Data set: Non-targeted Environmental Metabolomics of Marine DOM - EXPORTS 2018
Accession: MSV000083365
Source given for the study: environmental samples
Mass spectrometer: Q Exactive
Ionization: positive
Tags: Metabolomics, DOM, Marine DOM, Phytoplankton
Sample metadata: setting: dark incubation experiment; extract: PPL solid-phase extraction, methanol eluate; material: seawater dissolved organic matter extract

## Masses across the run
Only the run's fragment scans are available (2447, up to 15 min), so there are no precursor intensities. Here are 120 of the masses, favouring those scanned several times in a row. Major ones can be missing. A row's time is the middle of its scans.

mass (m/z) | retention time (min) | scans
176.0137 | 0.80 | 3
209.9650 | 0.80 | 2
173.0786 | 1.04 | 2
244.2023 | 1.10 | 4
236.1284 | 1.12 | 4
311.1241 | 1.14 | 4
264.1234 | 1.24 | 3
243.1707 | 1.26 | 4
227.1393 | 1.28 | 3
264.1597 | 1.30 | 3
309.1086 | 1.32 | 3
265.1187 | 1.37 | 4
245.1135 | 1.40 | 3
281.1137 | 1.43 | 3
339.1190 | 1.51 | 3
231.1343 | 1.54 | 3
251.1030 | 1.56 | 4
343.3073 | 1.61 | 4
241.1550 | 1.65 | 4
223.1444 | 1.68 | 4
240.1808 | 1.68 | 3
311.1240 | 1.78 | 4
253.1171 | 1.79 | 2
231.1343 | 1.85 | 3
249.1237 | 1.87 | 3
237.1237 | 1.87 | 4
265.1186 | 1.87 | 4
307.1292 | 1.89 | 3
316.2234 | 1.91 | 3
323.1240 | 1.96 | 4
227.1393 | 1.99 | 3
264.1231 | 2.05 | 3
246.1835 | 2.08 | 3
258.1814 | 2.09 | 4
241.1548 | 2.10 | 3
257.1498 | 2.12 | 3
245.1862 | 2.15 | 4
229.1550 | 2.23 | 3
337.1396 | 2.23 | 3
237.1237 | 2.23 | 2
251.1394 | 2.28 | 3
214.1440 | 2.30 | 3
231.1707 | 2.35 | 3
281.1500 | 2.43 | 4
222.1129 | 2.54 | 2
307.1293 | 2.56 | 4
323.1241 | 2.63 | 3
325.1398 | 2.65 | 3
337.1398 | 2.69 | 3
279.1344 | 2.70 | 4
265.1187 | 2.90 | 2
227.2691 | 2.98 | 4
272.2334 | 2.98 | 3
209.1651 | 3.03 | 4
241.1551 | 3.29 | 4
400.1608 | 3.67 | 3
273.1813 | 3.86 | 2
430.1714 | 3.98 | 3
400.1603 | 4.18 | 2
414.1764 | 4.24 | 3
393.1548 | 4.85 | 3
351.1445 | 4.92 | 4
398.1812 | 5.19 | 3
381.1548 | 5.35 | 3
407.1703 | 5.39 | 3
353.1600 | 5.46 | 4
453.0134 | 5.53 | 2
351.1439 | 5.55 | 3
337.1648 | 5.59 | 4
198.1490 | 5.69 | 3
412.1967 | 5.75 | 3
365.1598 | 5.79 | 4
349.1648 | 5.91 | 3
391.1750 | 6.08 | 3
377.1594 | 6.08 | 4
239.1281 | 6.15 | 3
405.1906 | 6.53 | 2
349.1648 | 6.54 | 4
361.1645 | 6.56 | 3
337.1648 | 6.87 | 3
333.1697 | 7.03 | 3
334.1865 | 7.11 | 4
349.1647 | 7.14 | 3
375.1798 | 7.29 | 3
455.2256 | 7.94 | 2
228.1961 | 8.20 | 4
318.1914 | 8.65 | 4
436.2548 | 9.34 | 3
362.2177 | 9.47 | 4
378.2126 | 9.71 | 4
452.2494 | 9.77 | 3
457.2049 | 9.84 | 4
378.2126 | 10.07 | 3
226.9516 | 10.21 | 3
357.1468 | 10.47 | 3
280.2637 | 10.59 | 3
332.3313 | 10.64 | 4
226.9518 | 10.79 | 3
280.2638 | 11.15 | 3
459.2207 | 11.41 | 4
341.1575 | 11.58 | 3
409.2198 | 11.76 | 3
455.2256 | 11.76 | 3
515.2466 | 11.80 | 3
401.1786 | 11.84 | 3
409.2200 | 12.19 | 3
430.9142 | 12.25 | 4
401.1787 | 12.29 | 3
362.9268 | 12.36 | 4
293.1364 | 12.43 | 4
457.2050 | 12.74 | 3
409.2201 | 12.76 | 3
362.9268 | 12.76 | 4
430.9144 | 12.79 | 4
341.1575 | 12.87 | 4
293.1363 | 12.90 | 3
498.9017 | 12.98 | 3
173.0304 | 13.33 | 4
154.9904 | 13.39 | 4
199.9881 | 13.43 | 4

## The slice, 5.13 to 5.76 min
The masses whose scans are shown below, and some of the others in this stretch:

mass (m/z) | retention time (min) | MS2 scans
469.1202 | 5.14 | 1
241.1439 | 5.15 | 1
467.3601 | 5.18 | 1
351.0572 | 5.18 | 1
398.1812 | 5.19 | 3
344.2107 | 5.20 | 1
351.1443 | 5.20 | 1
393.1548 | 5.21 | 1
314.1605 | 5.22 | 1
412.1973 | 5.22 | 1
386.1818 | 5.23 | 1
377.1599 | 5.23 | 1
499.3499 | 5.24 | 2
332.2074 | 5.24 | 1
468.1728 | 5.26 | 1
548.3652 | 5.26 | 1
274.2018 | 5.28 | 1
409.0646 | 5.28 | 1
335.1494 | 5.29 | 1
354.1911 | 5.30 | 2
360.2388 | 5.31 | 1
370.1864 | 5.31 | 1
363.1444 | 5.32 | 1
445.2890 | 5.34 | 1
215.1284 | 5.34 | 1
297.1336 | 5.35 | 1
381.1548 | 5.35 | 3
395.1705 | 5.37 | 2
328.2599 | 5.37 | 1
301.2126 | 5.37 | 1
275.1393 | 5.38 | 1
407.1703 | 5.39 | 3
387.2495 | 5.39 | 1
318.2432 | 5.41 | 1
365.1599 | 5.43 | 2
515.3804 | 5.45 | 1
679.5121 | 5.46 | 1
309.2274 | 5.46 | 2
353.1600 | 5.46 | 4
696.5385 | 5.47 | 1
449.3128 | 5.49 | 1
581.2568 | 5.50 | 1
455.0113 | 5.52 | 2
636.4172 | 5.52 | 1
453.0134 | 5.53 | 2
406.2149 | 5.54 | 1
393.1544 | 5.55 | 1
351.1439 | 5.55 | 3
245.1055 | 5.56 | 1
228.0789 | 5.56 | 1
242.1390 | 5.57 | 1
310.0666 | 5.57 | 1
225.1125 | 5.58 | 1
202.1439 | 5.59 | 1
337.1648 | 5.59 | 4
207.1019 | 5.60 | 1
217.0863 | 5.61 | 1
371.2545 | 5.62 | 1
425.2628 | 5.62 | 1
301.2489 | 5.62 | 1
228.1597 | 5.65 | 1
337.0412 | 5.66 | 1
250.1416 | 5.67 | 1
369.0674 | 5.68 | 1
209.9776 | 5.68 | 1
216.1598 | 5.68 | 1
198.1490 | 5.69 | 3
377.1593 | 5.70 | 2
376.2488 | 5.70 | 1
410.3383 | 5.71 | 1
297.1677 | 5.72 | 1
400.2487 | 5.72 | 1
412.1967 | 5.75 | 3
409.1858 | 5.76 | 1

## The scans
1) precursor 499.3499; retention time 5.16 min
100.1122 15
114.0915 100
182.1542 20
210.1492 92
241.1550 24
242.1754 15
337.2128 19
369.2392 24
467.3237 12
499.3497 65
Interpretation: Peaks explained: 369.2392 C19H33N2O5+, 337.2128 C18H29N2O4+, 241.1550 C12H21N2O3+, 210.1492 C12H20NO2+, 182.1542 C11H20NO+, 114.0915 C6H12NO+. C25H47N4O6+; most likely C25H46N4O6 as [M+H]+. No structure assigned. Confidence 1.00. Class: Fatty Acyls.

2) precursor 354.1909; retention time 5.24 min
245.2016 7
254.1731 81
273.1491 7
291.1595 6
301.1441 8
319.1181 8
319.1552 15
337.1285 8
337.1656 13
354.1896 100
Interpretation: Best ion formula, uncertain: C18H28NO6+. This scan alone may not settle the call.

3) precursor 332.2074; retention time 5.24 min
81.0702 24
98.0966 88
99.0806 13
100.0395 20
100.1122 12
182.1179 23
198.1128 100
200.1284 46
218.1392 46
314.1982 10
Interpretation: Peaks explained: 218.1392 C10H20NO4+, 200.1284 C10H18NO3+, 198.1128 C10H16NO3+, 98.0966 C6H12N+. Best ion formula, uncertain: C16H30NO6+. Confidence 0.81.

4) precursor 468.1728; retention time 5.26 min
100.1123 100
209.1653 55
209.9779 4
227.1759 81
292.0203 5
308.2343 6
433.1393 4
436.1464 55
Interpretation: Losses from the precursor: CH4O to 436.1464. Low-mass fragments fit 100.1123 C6H14N+. No formula scored well. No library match.

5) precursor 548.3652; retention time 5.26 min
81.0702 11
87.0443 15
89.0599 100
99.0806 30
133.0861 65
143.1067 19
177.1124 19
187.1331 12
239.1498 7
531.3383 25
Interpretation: Assigned product ions: 531.3383 C24H51O12+, 133.0861 C6H13O3+, 99.0806 C6H11O+, 89.0599 C4H9O2+. C24H54NO12+; most likely C24H50O12 as [M+NH4]+. No structure assigned. Confidence 0.99. Class: Organooxygen compounds.

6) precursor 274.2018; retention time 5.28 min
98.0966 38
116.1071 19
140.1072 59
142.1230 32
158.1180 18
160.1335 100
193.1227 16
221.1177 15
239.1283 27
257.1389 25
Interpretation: Best ion formula, uncertain: C14H28NO4+. This spectrum alone may not be enough to confirm it. Confidence 0.62.

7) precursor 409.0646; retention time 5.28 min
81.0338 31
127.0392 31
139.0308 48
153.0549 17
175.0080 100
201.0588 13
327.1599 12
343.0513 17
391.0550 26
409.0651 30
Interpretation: Peaks explained: 391.0550 C14H9F2N8O2S+, 201.0588 C7H7F2N4O+. Level 4: C14H11F2N8O3S+.

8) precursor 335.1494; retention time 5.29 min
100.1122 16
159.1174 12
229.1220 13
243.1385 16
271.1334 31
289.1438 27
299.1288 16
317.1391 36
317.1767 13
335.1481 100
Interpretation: Losses from the precursor: H2O to 317.1391, 2 H2O to 299.1288, CH2O2 to 289.1438, CH2O2 + H2O to 271.1334. Assigned ions: 317.1391 C18H21O5+, 289.1438 C17H21O4+, 271.1334 C17H19O3+. C18H23O6+; most likely C18H22O6 as [M+H]+. No structure assigned. Confidence 0.73.

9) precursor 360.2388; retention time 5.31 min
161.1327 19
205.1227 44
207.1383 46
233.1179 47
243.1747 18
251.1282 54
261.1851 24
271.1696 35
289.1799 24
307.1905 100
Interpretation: Assigned product ions: 307.1905 C18H27O4+, 289.1799 C18H25O3+, 271.1696 C18H23O2+, 261.1851 C17H25O2+, 243.1747 C17H23O+, 161.1327 C12H17+. C18H34NO6+; most likely C18H30O6 as [M+NH4]+. No structure assigned. Confidence 0.90.

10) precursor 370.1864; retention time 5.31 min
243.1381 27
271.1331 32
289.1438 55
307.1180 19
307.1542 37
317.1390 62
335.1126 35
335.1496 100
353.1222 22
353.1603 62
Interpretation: Peaks explained: 353.1603 C18H25O7+, 335.1496 C18H23O6+. C18H28NO7+; most likely C18H24O7 as [M+NH4]+. No structure assigned. Confidence 0.98.

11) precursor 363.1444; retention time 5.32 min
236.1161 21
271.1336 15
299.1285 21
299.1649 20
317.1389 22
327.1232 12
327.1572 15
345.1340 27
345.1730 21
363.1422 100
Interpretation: Fragment formulas: 345.1340 C19H21O6+, 317.1389 C18H21O5+, 299.1285 C18H19O4+. Ion formula C19H23O7+; adduct and structure open. Confidence 0.99.

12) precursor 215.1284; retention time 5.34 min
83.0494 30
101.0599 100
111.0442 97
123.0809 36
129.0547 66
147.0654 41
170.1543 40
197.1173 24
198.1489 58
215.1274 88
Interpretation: Losses from the precursor: H2O to 197.1173, C5H8 to 147.0654. Assigned product ions: 147.0654 C6H11O4+, 129.0547 C6H9O3+, 111.0442 C6H7O2+, 101.0599 C5H9O2+. C11H19O4+; most likely C11H18O4 as [M+H]+. No structure assigned. Confidence 0.75.

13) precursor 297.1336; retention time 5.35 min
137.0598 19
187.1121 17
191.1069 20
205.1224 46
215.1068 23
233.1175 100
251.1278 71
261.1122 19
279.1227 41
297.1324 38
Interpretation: Peaks explained: 251.1278 C14H19O4+, 233.1175 C14H17O3+. C15H21O6+; most likely C15H20O6 as [M+H]+. No structure assigned. Confidence 0.98.

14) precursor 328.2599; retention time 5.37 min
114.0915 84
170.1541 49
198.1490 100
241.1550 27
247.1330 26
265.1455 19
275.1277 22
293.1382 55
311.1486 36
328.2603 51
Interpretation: Assigned product ions: 241.1550 C12H21N2O3+, 198.1490 C11H20NO2+, 170.1541 C10H20NO+, 114.0915 C6H12NO+. C17H34N3O3+; most likely C17H33N3O3 as [M+H]+. No structure assigned. Confidence 0.86.

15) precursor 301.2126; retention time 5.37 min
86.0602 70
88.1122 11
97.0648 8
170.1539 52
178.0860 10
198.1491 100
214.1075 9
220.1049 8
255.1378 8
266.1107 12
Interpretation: Fragment formulas: 198.1491 C11H20NO2+, 86.0602 C4H8NO+. C15H29N2O4+; most likely C15H28N2O4 as [M+H]+. No structure assigned. Confidence 0.91. Class: Carboxylic acids and derivatives.
Structure candidates for C15H28N2O4 [M+H]+, most likely first:
CCCCCNC(=O)CCCCC(=O)NCCCC(=O)O (in silico), p=0.13
none of these, p=0.87

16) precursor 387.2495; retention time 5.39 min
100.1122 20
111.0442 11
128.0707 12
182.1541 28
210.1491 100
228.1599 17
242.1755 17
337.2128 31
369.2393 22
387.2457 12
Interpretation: Assigned product ions: 369.2393 C19H33N2O5+, 337.2128 C18H29N2O4+, 228.1599 C12H22NO3+, 210.1491 C12H20NO2+, 182.1541 C11H20NO+, 100.1122 C6H14N+. C19H35N2O6+; most likely C19H34N2O6 as [M+H]+. No structure assigned. Confidence 0.98.

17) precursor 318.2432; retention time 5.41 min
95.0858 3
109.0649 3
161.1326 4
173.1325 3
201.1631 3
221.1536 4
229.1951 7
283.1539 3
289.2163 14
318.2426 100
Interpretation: Peaks explained: 289.2163 C19H29O2+, 229.1951 C17H25+, 221.1536 C14H21O2+, 173.1325 C13H17+, 161.1326 C12H17+, 95.0858 C7H11+. C20H32NO2+; most likely C20H31NO2 as [M+H]+. No structure assigned. Confidence 0.76.

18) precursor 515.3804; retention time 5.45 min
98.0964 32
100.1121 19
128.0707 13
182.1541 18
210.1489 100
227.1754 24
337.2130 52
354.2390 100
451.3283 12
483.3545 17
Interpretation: Losses from the precursor: CH4O to 483.3545. Low-mass fragments fit 128.0707 C6H10NO2+, 100.1121 C6H14N+, 98.0964 C6H12N+. Ranked ion formulas (unconfirmed): C26H51N4O6+, score 0.24. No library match.

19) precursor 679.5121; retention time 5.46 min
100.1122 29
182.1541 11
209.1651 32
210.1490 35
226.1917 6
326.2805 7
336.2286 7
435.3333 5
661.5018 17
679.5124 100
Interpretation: Losses from the precursor: H2O to 661.5018. Peaks explained: 210.1490 C12H20NO2+, 209.1651 C12H21N2O+. Tentatively O=C1CCCCC(=O)NCCCCCCNC(=O)CCCCC(=O)NCCCCCCNC(=O)CCCCC(=O)NCCCCCCN1 or a related isomer (C36H66N6O6, [M+H]+). Confidence 0.51. Class: Lactams.
Structure candidates for C36H66N6O6 [M+H]+, most likely first:
O=C1CCCCC(=O)NCCCCCCNC(=O)CCCCC(=O)NCCCCCCNC(=O)CCCCC(=O)NCCCCCCN1, p=0.35
none of these, p=0.65

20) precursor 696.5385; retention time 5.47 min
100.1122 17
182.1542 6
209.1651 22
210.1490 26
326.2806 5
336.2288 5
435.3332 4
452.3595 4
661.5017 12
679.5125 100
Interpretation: Elutes with scan 19, and together they fit one molecule, C36H66N6O6, as [M+H]+ there and [M+NH4]+ here. Losses from the precursor: NH3 to 679.5125, H2O + NH3 to 661.5017. Fragments: 679.5125 C36H67N6O6+, 661.5017 C36H65N6O5+, 210.1490 C12H20NO2+, 209.1651 C12H21N2O+, 182.1542 C11H20NO+, 100.1122 C6H14N+. [M+NH4]+ of C36H66N6O6; best candidate, uncertain: O=C1CCCCC(=O)NCCCCCCNC(=O)CCCCC(=O)NCCCCCCNC(=O)CCCCC(=O)NCCCCCCN1. Confidence 0.57.
Structure candidates for C36H66N6O6 [M+NH4]+, most likely first:
O=C1CCCCC(=O)NCCCCCCNC(=O)CCCCC(=O)NCCCCCCNC(=O)CCCCC(=O)NCCCCCCN1, p=0.57
none of these, p=0.43

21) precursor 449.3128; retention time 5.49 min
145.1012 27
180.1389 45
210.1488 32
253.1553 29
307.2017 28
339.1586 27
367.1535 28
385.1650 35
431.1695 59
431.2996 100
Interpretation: Low-mass fragments fit 145.1012 C11H13+. No formula scored well. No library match.

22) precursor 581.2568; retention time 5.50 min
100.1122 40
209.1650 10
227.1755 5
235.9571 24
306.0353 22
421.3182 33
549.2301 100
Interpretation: Losses from the precursor: CH4O to 549.2301. Low-mass fragments fit 100.1122 C6H14N+. Ranked ion formulas (unconfirmed): C27H42N4O6PS+, score 0.19. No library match.

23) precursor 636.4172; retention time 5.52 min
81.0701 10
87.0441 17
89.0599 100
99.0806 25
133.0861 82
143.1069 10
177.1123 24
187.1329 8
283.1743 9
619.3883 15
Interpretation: Assigned ions: 133.0861 C6H13O3+, 89.0599 C4H9O2+. C28H62NO14+; most likely C28H58O14 as [M+NH4]+. No structure assigned. Confidence 0.99.

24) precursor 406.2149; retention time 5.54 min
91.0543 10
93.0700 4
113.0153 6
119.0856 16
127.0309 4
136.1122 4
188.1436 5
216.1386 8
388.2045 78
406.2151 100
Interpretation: Peaks explained: 388.2045 C23H31ClNO2+, 119.0856 C9H11+. C23H33ClNO3+; most likely C23H32ClNO3 as [M+H]+. No structure assigned. Confidence 0.91.
Structure candidates for C23H32ClNO3 [M+H]+, most likely first:
halichlorine, CC1C=CC(O)C=C(Cl)CCOC(=O)C2=CCC3CCCC4(CCCC14)N3C2, p=0.19
none of these, p=0.81

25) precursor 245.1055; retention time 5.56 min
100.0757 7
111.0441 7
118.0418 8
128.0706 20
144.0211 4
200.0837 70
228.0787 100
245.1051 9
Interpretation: Losses from the precursor: NH3 to 228.0787, CH3NO to 200.0837. Best ion formula, uncertain: C11H18ClN2O2+. Another ion of the same compound would help confirm this. Confidence 0.85.

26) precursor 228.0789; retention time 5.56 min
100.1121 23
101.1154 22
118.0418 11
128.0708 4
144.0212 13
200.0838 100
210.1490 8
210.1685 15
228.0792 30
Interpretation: Losses from the precursor: CO to 200.0838. Assigned ions: 200.0838 C10H15ClNO+, 144.0212 C6H7ClNO+, 128.0708 C6H10NO2+, 118.0418 C5H9ClN+. Best ion formula, uncertain: C11H15ClNO2+. Confidence 0.87.

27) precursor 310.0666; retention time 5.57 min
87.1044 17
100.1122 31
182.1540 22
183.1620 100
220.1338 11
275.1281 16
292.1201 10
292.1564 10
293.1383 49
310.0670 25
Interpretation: Low-mass fragments fit 100.1122 C6H14N+. No formula scored well. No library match.

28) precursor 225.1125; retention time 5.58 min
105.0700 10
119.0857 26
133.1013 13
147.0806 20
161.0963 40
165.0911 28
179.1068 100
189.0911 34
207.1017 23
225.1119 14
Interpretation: Assigned product ions: 189.0911 C12H13O2+, 179.1068 C11H15O2+, 161.0963 C11H13O+. Ion formula C12H17O4+; adduct and structure open. Confidence 1.00.

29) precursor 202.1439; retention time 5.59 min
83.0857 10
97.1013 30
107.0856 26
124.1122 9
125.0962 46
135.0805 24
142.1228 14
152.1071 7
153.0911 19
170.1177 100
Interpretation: Assigned ions: 170.1177 C9H16NO2+, 153.0911 C9H13O2+, 135.0805 C9H11O+, 125.0962 C8H13O+, 107.0856 C8H11+, 97.1013 C7H13+. C10H20NO3+; most likely C10H19NO3 as [M+H]+. No structure assigned. Confidence 0.99. Class: Fatty Acyls.
Structure candidates for C10H19NO3 [M+H]+, most likely first:
methyl 9-amino-9-oxononanoate, COC(=O)CCCCCCCC(N)=O, p=0.42
10-amino-10-oxodecanoic acid, NC(=O)CCCCCCCCC(=O)O, p=0.03
8-amino-3,6-dimethyl-8-oxooctanoic acid, CC(CCC(C)CC(=O)O)CC(N)=O, p=0.03
none of these, p=0.52

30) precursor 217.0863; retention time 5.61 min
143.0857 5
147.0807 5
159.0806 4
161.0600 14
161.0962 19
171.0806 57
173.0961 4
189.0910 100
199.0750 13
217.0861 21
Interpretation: Fragment formulas: 189.0910 C12H13O2+, 171.0806 C12H11O+, 161.0962 C11H13O+. Ion formula C13H13O3+; adduct and structure open. Confidence 1.00.

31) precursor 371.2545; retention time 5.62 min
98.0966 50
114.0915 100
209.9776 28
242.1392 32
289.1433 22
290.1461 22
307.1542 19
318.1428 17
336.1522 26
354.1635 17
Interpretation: Low-mass fragments fit 114.0915 C6H12NO+, 98.0966 C6H12N+. Ranked ion formulas (unconfirmed): C19H35N2O5+, score 0.12. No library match.

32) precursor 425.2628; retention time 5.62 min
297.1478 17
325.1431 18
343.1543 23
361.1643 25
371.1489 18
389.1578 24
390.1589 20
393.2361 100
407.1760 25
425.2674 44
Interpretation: C20H38N2NaO6+; most likely C10H19NO3 as [2M+Na]+. No structure assigned. Confidence 0.90. Class: Fatty Acyls. Another ion of the same compound would help confirm this.

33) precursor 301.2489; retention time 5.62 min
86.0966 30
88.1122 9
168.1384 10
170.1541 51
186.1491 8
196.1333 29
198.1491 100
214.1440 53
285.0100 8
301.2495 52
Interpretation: Peaks explained: 214.1440 C11H20NO3+, 198.1491 C11H20NO2+, 170.1541 C10H20NO+. C16H33N2O3+; most likely C16H32N2O3 as [M+H]+. No structure assigned. Confidence 0.98. Class: Fatty Acyls.
Structure candidates for C16H32N2O3 [M+H]+, most likely first:
CCCCCNC(=O)CCCCC(=O)NCCCCCO (in silico), p=0.18
none of these, p=0.82

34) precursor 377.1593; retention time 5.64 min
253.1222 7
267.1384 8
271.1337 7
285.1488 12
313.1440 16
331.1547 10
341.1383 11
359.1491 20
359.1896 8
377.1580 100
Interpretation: Fragment formulas: 359.1491 C20H23O6+, 341.1383 C20H21O5+, 331.1547 C19H23O5+, 313.1440 C19H21O4+, 285.1488 C18H21O3+, 267.1384 C18H19O2+. Ion formula C20H25O7+; adduct and structure open. Confidence 1.00.

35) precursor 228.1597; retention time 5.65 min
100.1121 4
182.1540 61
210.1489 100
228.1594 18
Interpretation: Assigned product ions: 210.1489 C12H20NO2+, 182.1540 C11H20NO+, 100.1121 C6H14N+. C12H22NO3+; most likely C12H21NO3 as [M+H]+. No structure assigned. Confidence 0.95.

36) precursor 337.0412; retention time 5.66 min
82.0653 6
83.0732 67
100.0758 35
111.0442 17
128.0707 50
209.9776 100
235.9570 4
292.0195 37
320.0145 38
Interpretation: Losses from the precursor: NH3 to 320.0145, CH3NO to 292.0195. Ranked ion formulas (unconfirmed): C15H14ClN2O3S+, score 0.57; C8H15N2NaO9P+, score 0.19; C9H15ClN2NaO8+, score 0.10. The first would be C15H13ClN2O3S as [M+H]+. Under C15H14ClN2O3S+: assigned ions: 320.0145 C15H11ClNO3S+, 292.0195 C14H11ClNO2S+, 209.9776 C9H5ClNOS+, 128.0707 C6H10NO2+, 111.0442 C6H7O2+, 100.0758 C5H10NO+. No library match.

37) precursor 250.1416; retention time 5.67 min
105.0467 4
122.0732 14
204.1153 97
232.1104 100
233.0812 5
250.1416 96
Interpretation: Appears at about the same time as scan 35, and the two masses fit one molecule, C12H21NO3, as [M+H]+ there and [M+Na]+ here. The ion is then C12H21NNaO3+.

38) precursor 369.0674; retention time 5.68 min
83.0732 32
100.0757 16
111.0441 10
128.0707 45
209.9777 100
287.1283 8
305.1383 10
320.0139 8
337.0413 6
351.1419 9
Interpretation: Low-mass fragments fit 128.0707 C6H10NO2+, 111.0441 C6H7O2+, 100.0757 C5H10NO+. Ranked ion formulas (unconfirmed): C16H18ClN2O4S+, score 0.41. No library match.

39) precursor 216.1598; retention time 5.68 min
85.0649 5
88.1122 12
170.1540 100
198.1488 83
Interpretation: Assigned product ions: 198.1488 C11H20NO2+, 170.1540 C10H20NO+, 88.1122 C5H14N+. C11H22NO3+; most likely C11H21NO3 as [M+H]+. No structure assigned. Confidence 1.00. Class: Fatty Acyls.
Structure candidates for C11H21NO3 [M+H]+, most likely first:
6-oxo-6-(pentylamino)hexanoic acid, CCCCCNC(=O)CCCCC(=O)O, p=0.39
6-(3-methylbutylamino)-6-oxohexanoic acid, CC(C)CCNC(=O)CCCCC(=O)O, p=0.19
6-(2-methylbutylamino)-6-oxohexanoic acid, CCC(C)CNC(=O)CCCCC(=O)O, p=0.09
none of these, p=0.33

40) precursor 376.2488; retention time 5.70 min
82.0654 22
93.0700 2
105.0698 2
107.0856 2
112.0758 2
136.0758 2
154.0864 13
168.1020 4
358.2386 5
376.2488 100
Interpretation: Fragments: 358.2386 C22H32NO3+, 168.1020 C9H14NO2+, 154.0864 C8H12NO2+, 107.0856 C8H11+, 93.0700 C7H9+, 82.0654 C5H8N+. Ion formula C22H34NO4+; adduct and structure open. Confidence 1.00.

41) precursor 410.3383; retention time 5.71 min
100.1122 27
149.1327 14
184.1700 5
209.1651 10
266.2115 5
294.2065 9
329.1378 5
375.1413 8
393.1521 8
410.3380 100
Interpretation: Peaks explained: 149.1327 C11H17+, 100.1122 C6H14N+. Best ion formula, uncertain: C23H44N3O3+. Confidence 0.75.

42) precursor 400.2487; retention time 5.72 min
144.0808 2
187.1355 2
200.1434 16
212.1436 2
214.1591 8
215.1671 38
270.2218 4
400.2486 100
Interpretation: Fragment formulas: 270.2218 C19H28N+, 214.1591 C15H20N+, 200.1434 C14H18N+. Best ion formula, uncertain: C24H34NO4+. Confidence 0.77.

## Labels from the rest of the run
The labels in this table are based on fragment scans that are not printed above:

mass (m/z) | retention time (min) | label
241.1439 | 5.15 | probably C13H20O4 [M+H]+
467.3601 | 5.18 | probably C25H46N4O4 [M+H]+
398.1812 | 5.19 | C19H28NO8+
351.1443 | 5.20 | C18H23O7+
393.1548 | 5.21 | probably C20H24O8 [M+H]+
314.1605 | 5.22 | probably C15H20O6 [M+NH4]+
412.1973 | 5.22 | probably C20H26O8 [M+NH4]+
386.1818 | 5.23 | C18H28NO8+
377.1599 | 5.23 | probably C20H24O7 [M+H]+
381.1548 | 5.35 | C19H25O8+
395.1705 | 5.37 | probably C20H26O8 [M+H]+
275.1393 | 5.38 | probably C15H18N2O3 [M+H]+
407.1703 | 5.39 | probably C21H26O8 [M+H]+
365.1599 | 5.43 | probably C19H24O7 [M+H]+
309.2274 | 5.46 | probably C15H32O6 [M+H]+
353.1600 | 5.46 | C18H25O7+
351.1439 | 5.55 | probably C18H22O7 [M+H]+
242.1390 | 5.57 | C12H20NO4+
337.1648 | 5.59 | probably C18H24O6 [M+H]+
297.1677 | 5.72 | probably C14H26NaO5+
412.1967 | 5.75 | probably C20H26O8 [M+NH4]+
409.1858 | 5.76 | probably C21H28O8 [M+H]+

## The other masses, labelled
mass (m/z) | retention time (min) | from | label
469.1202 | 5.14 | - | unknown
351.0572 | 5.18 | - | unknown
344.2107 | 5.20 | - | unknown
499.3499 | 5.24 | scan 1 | probably C25H46N4O6 [M+H]+
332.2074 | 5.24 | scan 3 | tentatively C16H30NO6+
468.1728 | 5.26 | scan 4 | unknown
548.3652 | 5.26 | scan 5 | probably C24H50O12 [M+NH4]+
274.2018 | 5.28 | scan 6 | tentatively C14H28NO4+
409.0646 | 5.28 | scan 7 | C14H11F2N8O3S+
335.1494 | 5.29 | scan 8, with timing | probably [M+H-H2O]+ of the molecule that gives 370.1864 (C18H24O7)
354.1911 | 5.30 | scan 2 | tentatively C18H28NO6+
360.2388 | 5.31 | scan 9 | probably C18H30O6 [M+NH4]+
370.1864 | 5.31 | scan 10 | probably C18H24O7 [M+NH4]+
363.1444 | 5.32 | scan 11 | C19H23O7+
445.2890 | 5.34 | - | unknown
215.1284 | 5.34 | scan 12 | probably C11H18O4 [M+H]+
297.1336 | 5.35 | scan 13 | probably C15H20O6 [M+H]+
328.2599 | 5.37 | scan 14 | probably C17H33N3O3 [M+H]+
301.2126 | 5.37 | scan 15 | probably C15H28N2O4 [M+H]+
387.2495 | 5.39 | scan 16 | probably C19H34N2O6 [M+H]+
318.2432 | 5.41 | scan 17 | probably C20H31NO2 [M+H]+
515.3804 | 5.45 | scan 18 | unknown
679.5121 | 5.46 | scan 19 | tentatively O=C1CCCCC(=O)NCCCCCCNC(=O)CCCCC(=O)NCCCCCCNC(=O)CCCCC(=O)NCCCCCCN1 or an isomer, C36H66N6O6 [M+H]+, usually a lab contaminant
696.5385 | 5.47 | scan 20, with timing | probably [M+NH4]+ of the molecule that gives 679.5121 (C36H66N6O6), usually a lab contaminant
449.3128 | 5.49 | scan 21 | unknown
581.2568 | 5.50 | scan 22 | unknown
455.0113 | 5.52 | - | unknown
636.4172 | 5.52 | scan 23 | probably C28H58O14 [M+NH4]+
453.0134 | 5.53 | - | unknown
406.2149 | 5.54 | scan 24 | probably C23H32ClNO3 [M+H]+
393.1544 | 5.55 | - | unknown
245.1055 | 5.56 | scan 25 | tentatively C11H18ClN2O2+
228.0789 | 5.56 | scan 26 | tentatively C11H15ClNO2+
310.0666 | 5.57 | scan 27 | unknown
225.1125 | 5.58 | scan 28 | C12H17O4+
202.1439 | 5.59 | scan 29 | probably C10H19NO3 [M+H]+
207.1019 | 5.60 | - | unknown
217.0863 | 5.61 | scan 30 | C13H13O3+
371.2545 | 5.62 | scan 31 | unknown
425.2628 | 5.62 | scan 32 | probably C10H19NO3 [2M+Na]+
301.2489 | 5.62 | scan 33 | probably C16H32N2O3 [M+H]+
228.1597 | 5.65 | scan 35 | probably C12H21NO3 [M+H]+
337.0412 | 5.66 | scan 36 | unknown
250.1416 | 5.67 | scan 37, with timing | probably [M+Na]+ of the molecule that gives 228.1597 (C12H21NO3)
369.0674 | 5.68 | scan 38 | unknown
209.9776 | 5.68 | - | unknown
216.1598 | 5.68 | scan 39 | probably C11H21NO3 [M+H]+
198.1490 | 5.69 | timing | probably [M+H-H2O]+ of the molecule that gives 216.1598 (C11H21NO3)
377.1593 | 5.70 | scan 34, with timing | probably [M+H-H2O]+ of the molecule that gives 412.1967 (C20H26O8)
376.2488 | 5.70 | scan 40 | C22H34NO4+
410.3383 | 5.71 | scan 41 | tentatively C23H44N3O3+
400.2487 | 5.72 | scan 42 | tentatively C24H34NO4+

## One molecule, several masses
- At 5.31 min, 2 masses probably come from one molecule, C18H24O7: 370.1864 [M+NH4]+ and 335.1494 [M+H-H2O]+.
- At 5.46 min, 2 masses probably come from one molecule, tentatively O=C1CCCCC(=O)NCCCCCCNC(=O)CCCCC(=O)NCCCCCCNC(=O)CCCCC(=O)NCCCCCCN1 or an isomer (C36H66N6O6), usually a lab contaminant: 679.5121 [M+H]+ and 696.5385 [M+NH4]+.
- At 5.65 min, 2 masses probably come from one molecule, C12H21NO3: 228.1597 [M+H]+ and 250.1416 [M+Na]+.
- At 5.68 min, 2 masses probably come from one molecule, C11H21NO3: 216.1598 [M+H]+ and 198.1490 [M+H-H2O]+.
- At 5.75 min, 2 masses probably come from one molecule, C20H26O8: 412.1967 [M+NH4]+ and 377.1593 [M+H-H2O]+.